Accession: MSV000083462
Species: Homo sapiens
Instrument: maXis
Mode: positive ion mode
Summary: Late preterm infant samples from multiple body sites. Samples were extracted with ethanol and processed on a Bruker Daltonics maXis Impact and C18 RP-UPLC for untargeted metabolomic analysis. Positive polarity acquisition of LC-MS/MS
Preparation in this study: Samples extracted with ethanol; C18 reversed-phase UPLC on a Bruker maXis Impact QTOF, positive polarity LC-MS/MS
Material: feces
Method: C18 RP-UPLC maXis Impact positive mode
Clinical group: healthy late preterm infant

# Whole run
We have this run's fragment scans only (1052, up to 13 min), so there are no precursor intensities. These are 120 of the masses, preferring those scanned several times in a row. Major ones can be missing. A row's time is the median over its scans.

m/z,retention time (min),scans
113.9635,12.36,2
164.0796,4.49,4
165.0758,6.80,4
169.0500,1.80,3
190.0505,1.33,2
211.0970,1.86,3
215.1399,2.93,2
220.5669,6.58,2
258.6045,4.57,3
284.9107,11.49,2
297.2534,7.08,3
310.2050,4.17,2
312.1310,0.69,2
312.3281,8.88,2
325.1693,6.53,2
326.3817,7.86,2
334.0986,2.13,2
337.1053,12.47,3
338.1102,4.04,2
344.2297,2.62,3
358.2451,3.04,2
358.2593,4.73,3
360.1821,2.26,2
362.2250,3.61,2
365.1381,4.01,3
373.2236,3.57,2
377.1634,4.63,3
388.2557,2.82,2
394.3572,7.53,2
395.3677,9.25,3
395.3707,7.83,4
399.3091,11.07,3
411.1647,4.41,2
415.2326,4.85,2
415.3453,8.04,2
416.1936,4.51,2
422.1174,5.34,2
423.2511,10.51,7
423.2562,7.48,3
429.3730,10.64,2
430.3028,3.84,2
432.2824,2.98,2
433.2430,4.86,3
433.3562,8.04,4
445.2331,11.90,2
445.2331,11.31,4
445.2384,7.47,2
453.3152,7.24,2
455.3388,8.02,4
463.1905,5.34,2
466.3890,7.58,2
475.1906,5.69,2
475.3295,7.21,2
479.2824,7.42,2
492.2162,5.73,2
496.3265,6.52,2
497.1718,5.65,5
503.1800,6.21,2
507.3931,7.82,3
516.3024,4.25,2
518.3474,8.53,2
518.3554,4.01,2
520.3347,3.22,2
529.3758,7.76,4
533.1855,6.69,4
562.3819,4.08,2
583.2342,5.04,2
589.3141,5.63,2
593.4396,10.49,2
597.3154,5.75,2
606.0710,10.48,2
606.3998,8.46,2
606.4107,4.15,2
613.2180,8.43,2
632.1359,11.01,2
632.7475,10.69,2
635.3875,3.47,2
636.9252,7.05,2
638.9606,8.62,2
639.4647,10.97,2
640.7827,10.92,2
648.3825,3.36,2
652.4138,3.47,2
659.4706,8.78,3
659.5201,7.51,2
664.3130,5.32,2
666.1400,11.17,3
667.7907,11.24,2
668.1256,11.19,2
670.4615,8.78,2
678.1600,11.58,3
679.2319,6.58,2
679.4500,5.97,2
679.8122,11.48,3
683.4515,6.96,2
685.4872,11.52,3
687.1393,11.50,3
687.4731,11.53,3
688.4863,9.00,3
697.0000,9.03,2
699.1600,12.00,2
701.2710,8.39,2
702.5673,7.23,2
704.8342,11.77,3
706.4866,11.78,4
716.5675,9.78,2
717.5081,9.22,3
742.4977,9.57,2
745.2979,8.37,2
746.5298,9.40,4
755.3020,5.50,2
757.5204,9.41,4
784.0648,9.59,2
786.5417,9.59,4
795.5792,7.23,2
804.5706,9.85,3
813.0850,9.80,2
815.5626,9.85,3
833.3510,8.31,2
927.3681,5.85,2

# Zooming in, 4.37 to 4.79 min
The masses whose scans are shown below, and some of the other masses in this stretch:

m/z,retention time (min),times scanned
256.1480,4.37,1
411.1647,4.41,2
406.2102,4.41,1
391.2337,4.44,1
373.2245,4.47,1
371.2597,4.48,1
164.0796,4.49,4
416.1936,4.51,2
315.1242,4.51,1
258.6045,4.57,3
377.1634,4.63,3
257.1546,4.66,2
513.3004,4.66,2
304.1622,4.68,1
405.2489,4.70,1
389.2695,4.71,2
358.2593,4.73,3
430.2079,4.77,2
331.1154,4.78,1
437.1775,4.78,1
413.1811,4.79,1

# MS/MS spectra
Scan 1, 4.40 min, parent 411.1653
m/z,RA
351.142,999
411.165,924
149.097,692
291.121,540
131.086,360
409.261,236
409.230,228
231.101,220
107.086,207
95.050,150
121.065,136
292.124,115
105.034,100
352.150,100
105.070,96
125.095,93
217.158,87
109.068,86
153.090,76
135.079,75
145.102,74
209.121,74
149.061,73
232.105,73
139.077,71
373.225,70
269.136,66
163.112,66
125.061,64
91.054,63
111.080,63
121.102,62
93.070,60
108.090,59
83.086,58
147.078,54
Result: Ion C18H28NaO9+, likely [M+Na]+ of C18H28O9; structure open. This scan alone may not settle the call.
Fragment ions: m/z 83.086 C6H11+; m/z 91.054 C7H7+; m/z 93.070 C7H9+; m/z 95.050 C6H7O+; m/z 105.034 C7H5O+; m/z 105.070 C8H9+; m/z 107.086 C8H11+; m/z 111.080 C7H11O+; m/z 121.065 C8H9O+; m/z 121.102 C9H13+; m/z 125.095 C6H14NaO+; m/z 131.086 C10H11+; m/z 145.102 C11H13+; m/z 147.078 C8H12NaO+; m/z 149.061 C9H9O2+; m/z 149.097 C10H13O+; m/z 153.090 C9H13O2+; m/z 163.112 C11H15O+; m/z 217.158 C15H21O+; m/z 231.101 C12H16NaO3+; m/z 351.142 C16H24NaO7+ (C2H4O2 lost); m/z 411.165 C18H28NaO9+ (precursor)

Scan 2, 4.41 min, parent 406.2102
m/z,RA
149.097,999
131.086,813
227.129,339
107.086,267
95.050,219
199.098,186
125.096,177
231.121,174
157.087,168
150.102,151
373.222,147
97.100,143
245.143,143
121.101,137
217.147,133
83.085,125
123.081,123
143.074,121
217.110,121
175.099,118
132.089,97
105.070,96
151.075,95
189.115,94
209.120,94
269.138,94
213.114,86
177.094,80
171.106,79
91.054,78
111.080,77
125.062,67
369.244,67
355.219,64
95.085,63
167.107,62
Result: Comes out with scan 1, and the two masses fit one molecule, C18H28O9, as [M+Na]+ there and [M+NH4]+ here. So this ion is probably C18H32NO9+.
Fragment ions: m/z 83.085 C6H11+; m/z 91.054 C7H7+; m/z 95.050 C6H7O+; m/z 95.085 C7H11+; m/z 97.100 C7H13+; m/z 105.070 C8H9+; m/z 107.086 C8H11+; m/z 111.080 C7H11O+; m/z 121.101 C9H13+; m/z 123.081 C8H11O+; m/z 125.096 C8H13O+; m/z 131.086 C10H11+; m/z 149.097 C10H13O+; m/z 151.075 C9H11O2+; m/z 157.087 C8H13O3+; m/z 167.107 C10H15O2+; m/z 199.098 C10H15O4+; m/z 213.114 C11H17O4+; m/z 227.129 C12H19O4+; m/z 231.121 C11H19O5+; m/z 269.138 C14H21O5+

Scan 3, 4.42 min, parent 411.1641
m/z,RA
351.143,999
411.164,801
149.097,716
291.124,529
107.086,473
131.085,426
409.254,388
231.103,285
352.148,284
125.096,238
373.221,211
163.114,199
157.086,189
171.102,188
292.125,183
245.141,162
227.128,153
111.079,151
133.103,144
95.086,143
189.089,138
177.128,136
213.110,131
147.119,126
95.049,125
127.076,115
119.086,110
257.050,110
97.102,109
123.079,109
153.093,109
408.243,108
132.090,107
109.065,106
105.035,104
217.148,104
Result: Ion C18H28NaO9+, likely [M+Na]+ of C18H28O9; structure open.
Fragment ions: m/z 95.049 C6H7O+; m/z 95.086 C7H11+; m/z 97.102 C7H13+; m/z 107.086 C8H11+; m/z 109.065 C7H9O+; m/z 119.086 C9H11+; m/z 123.079 C6H12NaO+; m/z 125.096 C8H13O+; m/z 127.076 C7H11O2+; m/z 131.085 C10H11+; m/z 149.097 C10H13O+; m/z 157.086 C8H13O3+; m/z 171.102 C9H15O3+; m/z 177.128 C12H17O+; m/z 189.089 C10H14NaO2+; m/z 213.110 C9H18NaO4+; m/z 227.128 C12H19O4+; m/z 291.124 C16H19O5+; m/z 351.143 C16H24NaO7+ (C2H4O2 lost); m/z 411.164 C18H28NaO9+ (precursor)

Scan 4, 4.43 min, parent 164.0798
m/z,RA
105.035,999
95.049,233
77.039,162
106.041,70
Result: Ion formula C10H11O2+; adduct and structure open. What was isolated is the M+1 isotope of that ion.

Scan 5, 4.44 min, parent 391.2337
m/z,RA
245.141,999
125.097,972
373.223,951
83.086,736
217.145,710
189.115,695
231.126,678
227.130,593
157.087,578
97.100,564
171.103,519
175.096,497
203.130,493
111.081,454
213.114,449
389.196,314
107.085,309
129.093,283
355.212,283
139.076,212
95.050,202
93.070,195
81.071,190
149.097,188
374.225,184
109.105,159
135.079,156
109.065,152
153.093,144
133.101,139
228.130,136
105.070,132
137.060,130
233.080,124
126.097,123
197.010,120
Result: Tentative composition C19H35O8+.
Fragment ions: m/z 81.071 C6H9+; m/z 83.086 C6H11+; m/z 93.070 C7H9+; m/z 95.050 C6H7O+; m/z 97.100 C7H13+; m/z 105.070 C8H9+; m/z 107.085 C8H11+; m/z 109.065 C7H9O+; m/z 111.081 C7H11O+; m/z 125.097 C8H13O+; m/z 133.101 C10H13+; m/z 137.060 C8H9O2+; m/z 139.076 C8H11O2+; m/z 149.097 C10H13O+; m/z 175.096 C8H15O4+; m/z 213.114 C11H17O4+; m/z 217.145 C11H21O4+; m/z 355.212 C19H31O6+ (2 H2O lost); m/z 373.223 C19H33O7+ (H2O lost)

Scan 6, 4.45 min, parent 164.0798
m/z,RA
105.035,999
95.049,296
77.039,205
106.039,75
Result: Tentative composition C10H11O2+. What was isolated is the M+1 isotope of that ion.

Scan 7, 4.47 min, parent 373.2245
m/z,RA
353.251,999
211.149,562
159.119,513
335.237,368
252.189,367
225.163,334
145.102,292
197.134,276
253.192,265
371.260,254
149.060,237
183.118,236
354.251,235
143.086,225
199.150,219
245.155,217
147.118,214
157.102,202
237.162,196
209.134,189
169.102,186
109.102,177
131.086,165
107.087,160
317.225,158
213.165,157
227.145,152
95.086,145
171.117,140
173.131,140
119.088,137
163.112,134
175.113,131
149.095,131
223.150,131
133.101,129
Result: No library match. Formula: undetermined. Low-mass fragments fit 171.117 C13H15+, 169.102 C13H13+, 157.102 C12H13+, 147.118 C11H15+, 145.102 C11H13+, 143.086 C11H11+, 133.101 C10H13+, 131.086 C10H11+, 109.102 C8H13+, 95.086 C7H11+.

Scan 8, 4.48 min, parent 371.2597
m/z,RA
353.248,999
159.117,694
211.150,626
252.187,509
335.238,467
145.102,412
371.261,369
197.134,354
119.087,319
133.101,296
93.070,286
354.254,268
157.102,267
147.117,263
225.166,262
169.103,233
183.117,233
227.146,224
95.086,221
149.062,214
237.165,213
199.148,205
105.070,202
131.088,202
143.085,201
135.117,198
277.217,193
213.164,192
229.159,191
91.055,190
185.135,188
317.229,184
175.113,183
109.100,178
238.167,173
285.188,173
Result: Ion formula C24H35O3+; adduct and structure open. This scan alone may not settle the call.
Fragment ions: m/z 91.055 C7H7+; m/z 93.070 C7H9+; m/z 95.086 C7H11+; m/z 105.070 C8H9+; m/z 109.100 C8H13+; m/z 119.087 C9H11+; m/z 133.101 C10H13+; m/z 135.117 C10H15+; m/z 143.085 C11H11+; m/z 145.102 C11H13+; m/z 147.117 C11H15+; m/z 157.102 C12H13+; m/z 159.117 C12H15+; m/z 175.113 C12H15O+; m/z 183.117 C14H15+; m/z 197.134 C15H17+; m/z 199.148 C15H19+; m/z 211.150 C16H19+; m/z 213.164 C16H21+; m/z 225.166 C17H21+; m/z 229.159 C16H21O+; m/z 237.165 C18H21+; m/z 277.217 C18H29O2+ (C6H6O lost); m/z 317.229 C24H29+ (3 H2O lost); m/z 335.238 C24H31O+ (2 H2O lost); m/z 353.248 C24H33O2+ (H2O lost); m/z 371.261 C24H35O3+ (precursor)

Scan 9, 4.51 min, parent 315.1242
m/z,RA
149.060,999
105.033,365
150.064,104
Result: Tentatively Diethylene glycol dibenzoate, O=C(OCCOCCOC(=O)c1ccccc1)c1ccccc1 (C18H18O5, [M+H]+).
Chance of each structure for C18H18O5 [M+H]+: Diethylene glycol dibenzoate, O=C(OCCOCCOC(=O)c1ccccc1)c1ccccc1, p=56%; other, p=44%
Fragment ions: m/z 105.033 C7H5O+; m/z 149.060 C9H9O2+

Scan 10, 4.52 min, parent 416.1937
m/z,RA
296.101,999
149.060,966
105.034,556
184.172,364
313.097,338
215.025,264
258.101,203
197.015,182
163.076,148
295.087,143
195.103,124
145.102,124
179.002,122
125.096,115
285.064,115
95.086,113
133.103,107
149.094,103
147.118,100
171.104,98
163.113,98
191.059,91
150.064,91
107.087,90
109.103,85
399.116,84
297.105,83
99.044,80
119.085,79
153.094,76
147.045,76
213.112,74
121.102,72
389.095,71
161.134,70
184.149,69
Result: Tentative composition C19H30NO9+.

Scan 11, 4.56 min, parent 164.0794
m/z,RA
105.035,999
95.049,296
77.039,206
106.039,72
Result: Ion formula C10H11O2+; adduct and structure open. What was isolated is the M+1 isotope of that ion.

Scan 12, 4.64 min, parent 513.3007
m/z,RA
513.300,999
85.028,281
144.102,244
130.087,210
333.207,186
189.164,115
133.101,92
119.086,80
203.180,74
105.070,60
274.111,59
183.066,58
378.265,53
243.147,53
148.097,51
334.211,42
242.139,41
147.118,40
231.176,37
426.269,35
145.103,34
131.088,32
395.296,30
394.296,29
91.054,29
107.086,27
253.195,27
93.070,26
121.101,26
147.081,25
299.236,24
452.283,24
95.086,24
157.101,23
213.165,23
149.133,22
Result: Tentative composition C26H45N2O6S+.
Chance of each structure for C26H44N2O6S [M+H]+: CCCCCCCC=CC=CC=CC(CC(=O)OC(CC(=O)[O-])C[N+](C)(C)C)SCC(N)C(=O)O (in silico), p=15%; other, p=85%
Fragment ions: m/z 85.028 C4H5O2+; m/z 91.054 C7H7+; m/z 93.070 C7H9+; m/z 95.086 C7H11+; m/z 105.070 C8H9+; m/z 107.086 C8H11+; m/z 119.086 C9H11+; m/z 121.101 C9H13+; m/z 130.087 C6H12NO2+; m/z 133.101 C10H13+; m/z 144.102 C7H14NO2+; m/z 147.081 C10H11O+; m/z 147.118 C11H15+; m/z 148.097 C6H14NO3+; m/z 149.133 C11H17+; m/z 157.101 C12H13+; m/z 183.066 C9H11O4+; m/z 189.164 C14H21+; m/z 203.180 C15H23+; m/z 213.165 C16H21+; m/z 231.176 C16H23O+; m/z 242.139 C12H20NO4+; m/z 253.195 C19H25+; m/z 274.111 C12H20NO4S+; m/z 299.236 C21H31O+; m/z 426.269 C23H40NO4S+ (C3H5NO2 lost); m/z 452.283 C25H42NO4S+ (CH3NO2 lost); m/z 513.300 C26H45N2O6S+ (precursor)

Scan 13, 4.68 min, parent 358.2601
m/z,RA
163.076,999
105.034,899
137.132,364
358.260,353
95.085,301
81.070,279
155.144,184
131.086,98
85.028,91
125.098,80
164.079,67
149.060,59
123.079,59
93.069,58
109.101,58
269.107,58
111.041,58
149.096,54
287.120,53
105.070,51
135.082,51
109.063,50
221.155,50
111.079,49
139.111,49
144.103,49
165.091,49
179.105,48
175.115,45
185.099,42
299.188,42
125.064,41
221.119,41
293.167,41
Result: Tentative composition C19H36NO5+. This scan alone may not settle the call.
Fragment ions: m/z 81.070 C6H9+; m/z 85.028 C4H5O2+; m/z 93.069 C7H9+; m/z 95.085 C7H11+; m/z 105.034 C7H5O+; m/z 105.070 C8H9+; m/z 109.101 C8H13+; m/z 131.086 C10H11+; m/z 137.132 C10H17+; m/z 139.111 C9H15O+; m/z 144.103 C7H14NO2+; m/z 149.060 C9H9O2+; m/z 149.096 C10H13O+; m/z 155.144 C10H19O+; m/z 163.076 C10H11O2+; m/z 165.091 C10H13O2+; m/z 299.188 C16H27O5+ (C3H9N lost); m/z 358.260 C19H36NO5+ (precursor)

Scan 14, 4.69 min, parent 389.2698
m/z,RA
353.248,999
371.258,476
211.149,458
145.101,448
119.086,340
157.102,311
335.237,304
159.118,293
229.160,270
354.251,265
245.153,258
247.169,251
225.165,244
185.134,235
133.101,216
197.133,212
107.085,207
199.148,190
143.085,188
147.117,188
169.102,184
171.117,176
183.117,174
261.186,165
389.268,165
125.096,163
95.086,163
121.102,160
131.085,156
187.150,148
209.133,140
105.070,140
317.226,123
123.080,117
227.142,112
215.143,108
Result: Ion C24H37O4+, likely [M+H-2H2O]+ of C24H40O6; structure open. Class: Steroids and steroid derivatives.
Chance of each structure: 3beta,7alpha,12alpha-Trihydroxychol-5-en-24-oic Acid, CC(CCC(=O)O)C1CCC2C3C(O)C=C4CC(O)CCC4(C)C3CC(O)C12C as [M+H-H2O]+, p=11%; CC(CCC(=O)O)C1CCC2C3C(O)C(O)C4CC(O)CCC4(C)C3CC(O)C12C as [M+H-2H2O]+, p=5%; CC(CCC(=O)O)C1CCC2C3C(=O)C(O)C4CC(O)CCC4(C)C3CCC12C as [M+H-H2O]+, p=4%; other, p=80%
Fragment ions: m/z 95.086 C7H11+; m/z 105.070 C8H9+; m/z 107.085 C8H11+; m/z 119.086 C9H11+; m/z 121.102 C9H13+; m/z 123.080 C8H11O+; m/z 125.096 C8H13O+; m/z 131.085 C10H11+; m/z 133.101 C10H13+; m/z 143.085 C11H11+; m/z 145.101 C11H13+; m/z 147.117 C11H15+; m/z 157.102 C12H13+; m/z 159.118 C12H15+; m/z 169.102 C13H13+; m/z 171.117 C13H15+; m/z 183.117 C14H15+; m/z 185.134 C14H17+; m/z 197.133 C15H17+; m/z 199.148 C15H19+; m/z 209.133 C16H17+; m/z 211.149 C16H19+; m/z 215.143 C15H19O+; m/z 225.165 C17H21+; m/z 227.142 C16H19O+; m/z 229.160 C16H21O+; m/z 245.153 C16H21O2+; m/z 247.169 C16H23O2+; m/z 261.186 C17H25O2+; m/z 317.226 C24H29+; m/z 335.237 C24H31O+ (3 H2O lost); m/z 353.248 C24H33O2+ (2 H2O lost); m/z 371.258 C24H35O3+ (H2O lost); m/z 389.268 C24H37O4+ (precursor)

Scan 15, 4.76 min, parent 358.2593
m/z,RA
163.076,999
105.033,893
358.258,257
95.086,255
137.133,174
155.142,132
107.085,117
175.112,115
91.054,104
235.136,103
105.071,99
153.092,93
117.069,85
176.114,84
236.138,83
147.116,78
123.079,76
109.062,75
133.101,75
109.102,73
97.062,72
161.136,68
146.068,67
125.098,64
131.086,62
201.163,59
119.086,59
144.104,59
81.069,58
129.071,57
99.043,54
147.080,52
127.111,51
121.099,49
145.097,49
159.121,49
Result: Tentative composition C19H36NO5+.
Fragment ions: m/z 81.069 C6H9+; m/z 91.054 C7H7+; m/z 95.086 C7H11+; m/z 105.033 C7H5O+; m/z 105.071 C8H9+; m/z 107.085 C8H11+; m/z 109.102 C8H13+; m/z 117.069 C9H9+; m/z 119.086 C9H11+; m/z 123.079 C8H11O+; m/z 127.111 C8H15O+; m/z 129.071 C10H9+; m/z 131.086 C10H11+; m/z 133.101 C10H13+; m/z 137.133 C10H17+; m/z 147.080 C10H11O+; m/z 147.116 C11H15+; m/z 153.092 C9H13O2+; m/z 163.076 C10H11O2+; m/z 175.112 C12H15O+; m/z 358.258 C19H36NO5+ (precursor)

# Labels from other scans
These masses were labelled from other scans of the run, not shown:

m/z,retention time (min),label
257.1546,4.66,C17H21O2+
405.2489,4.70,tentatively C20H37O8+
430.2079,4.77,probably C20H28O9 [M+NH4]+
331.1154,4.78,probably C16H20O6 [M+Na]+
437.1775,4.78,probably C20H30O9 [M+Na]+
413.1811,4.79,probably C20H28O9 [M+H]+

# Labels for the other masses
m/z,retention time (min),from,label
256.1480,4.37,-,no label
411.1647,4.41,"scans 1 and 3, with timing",probably [M+Na]+ of the molecule that gives 406.2102 (C18H28O9)
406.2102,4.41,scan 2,probably C18H28O9 [M+NH4]+
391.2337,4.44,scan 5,tentatively C19H35O8+
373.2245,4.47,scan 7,no label
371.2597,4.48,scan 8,probably C24H35O3+
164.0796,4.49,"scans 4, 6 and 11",perhaps an isotope peak of C10H11O2+
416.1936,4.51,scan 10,tentatively C19H30NO9+
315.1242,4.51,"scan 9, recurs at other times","tentatively Diethylene glycol dibenzoate, C18H18O5 [M+H]+, usually a lab contaminant (perhaps background, or a peak's tail)"
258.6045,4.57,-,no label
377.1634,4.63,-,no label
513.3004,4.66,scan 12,tentatively C26H45N2O6S+
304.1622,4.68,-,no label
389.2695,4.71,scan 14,probably C24H40O6 [M+H-2H2O]+
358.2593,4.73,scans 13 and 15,tentatively C19H36NO5+

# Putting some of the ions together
- At 4.41 min, 2 masses probably come from one molecule, C18H28O9: 406.2102 [M+NH4]+ and 411.1647 [M+Na]+.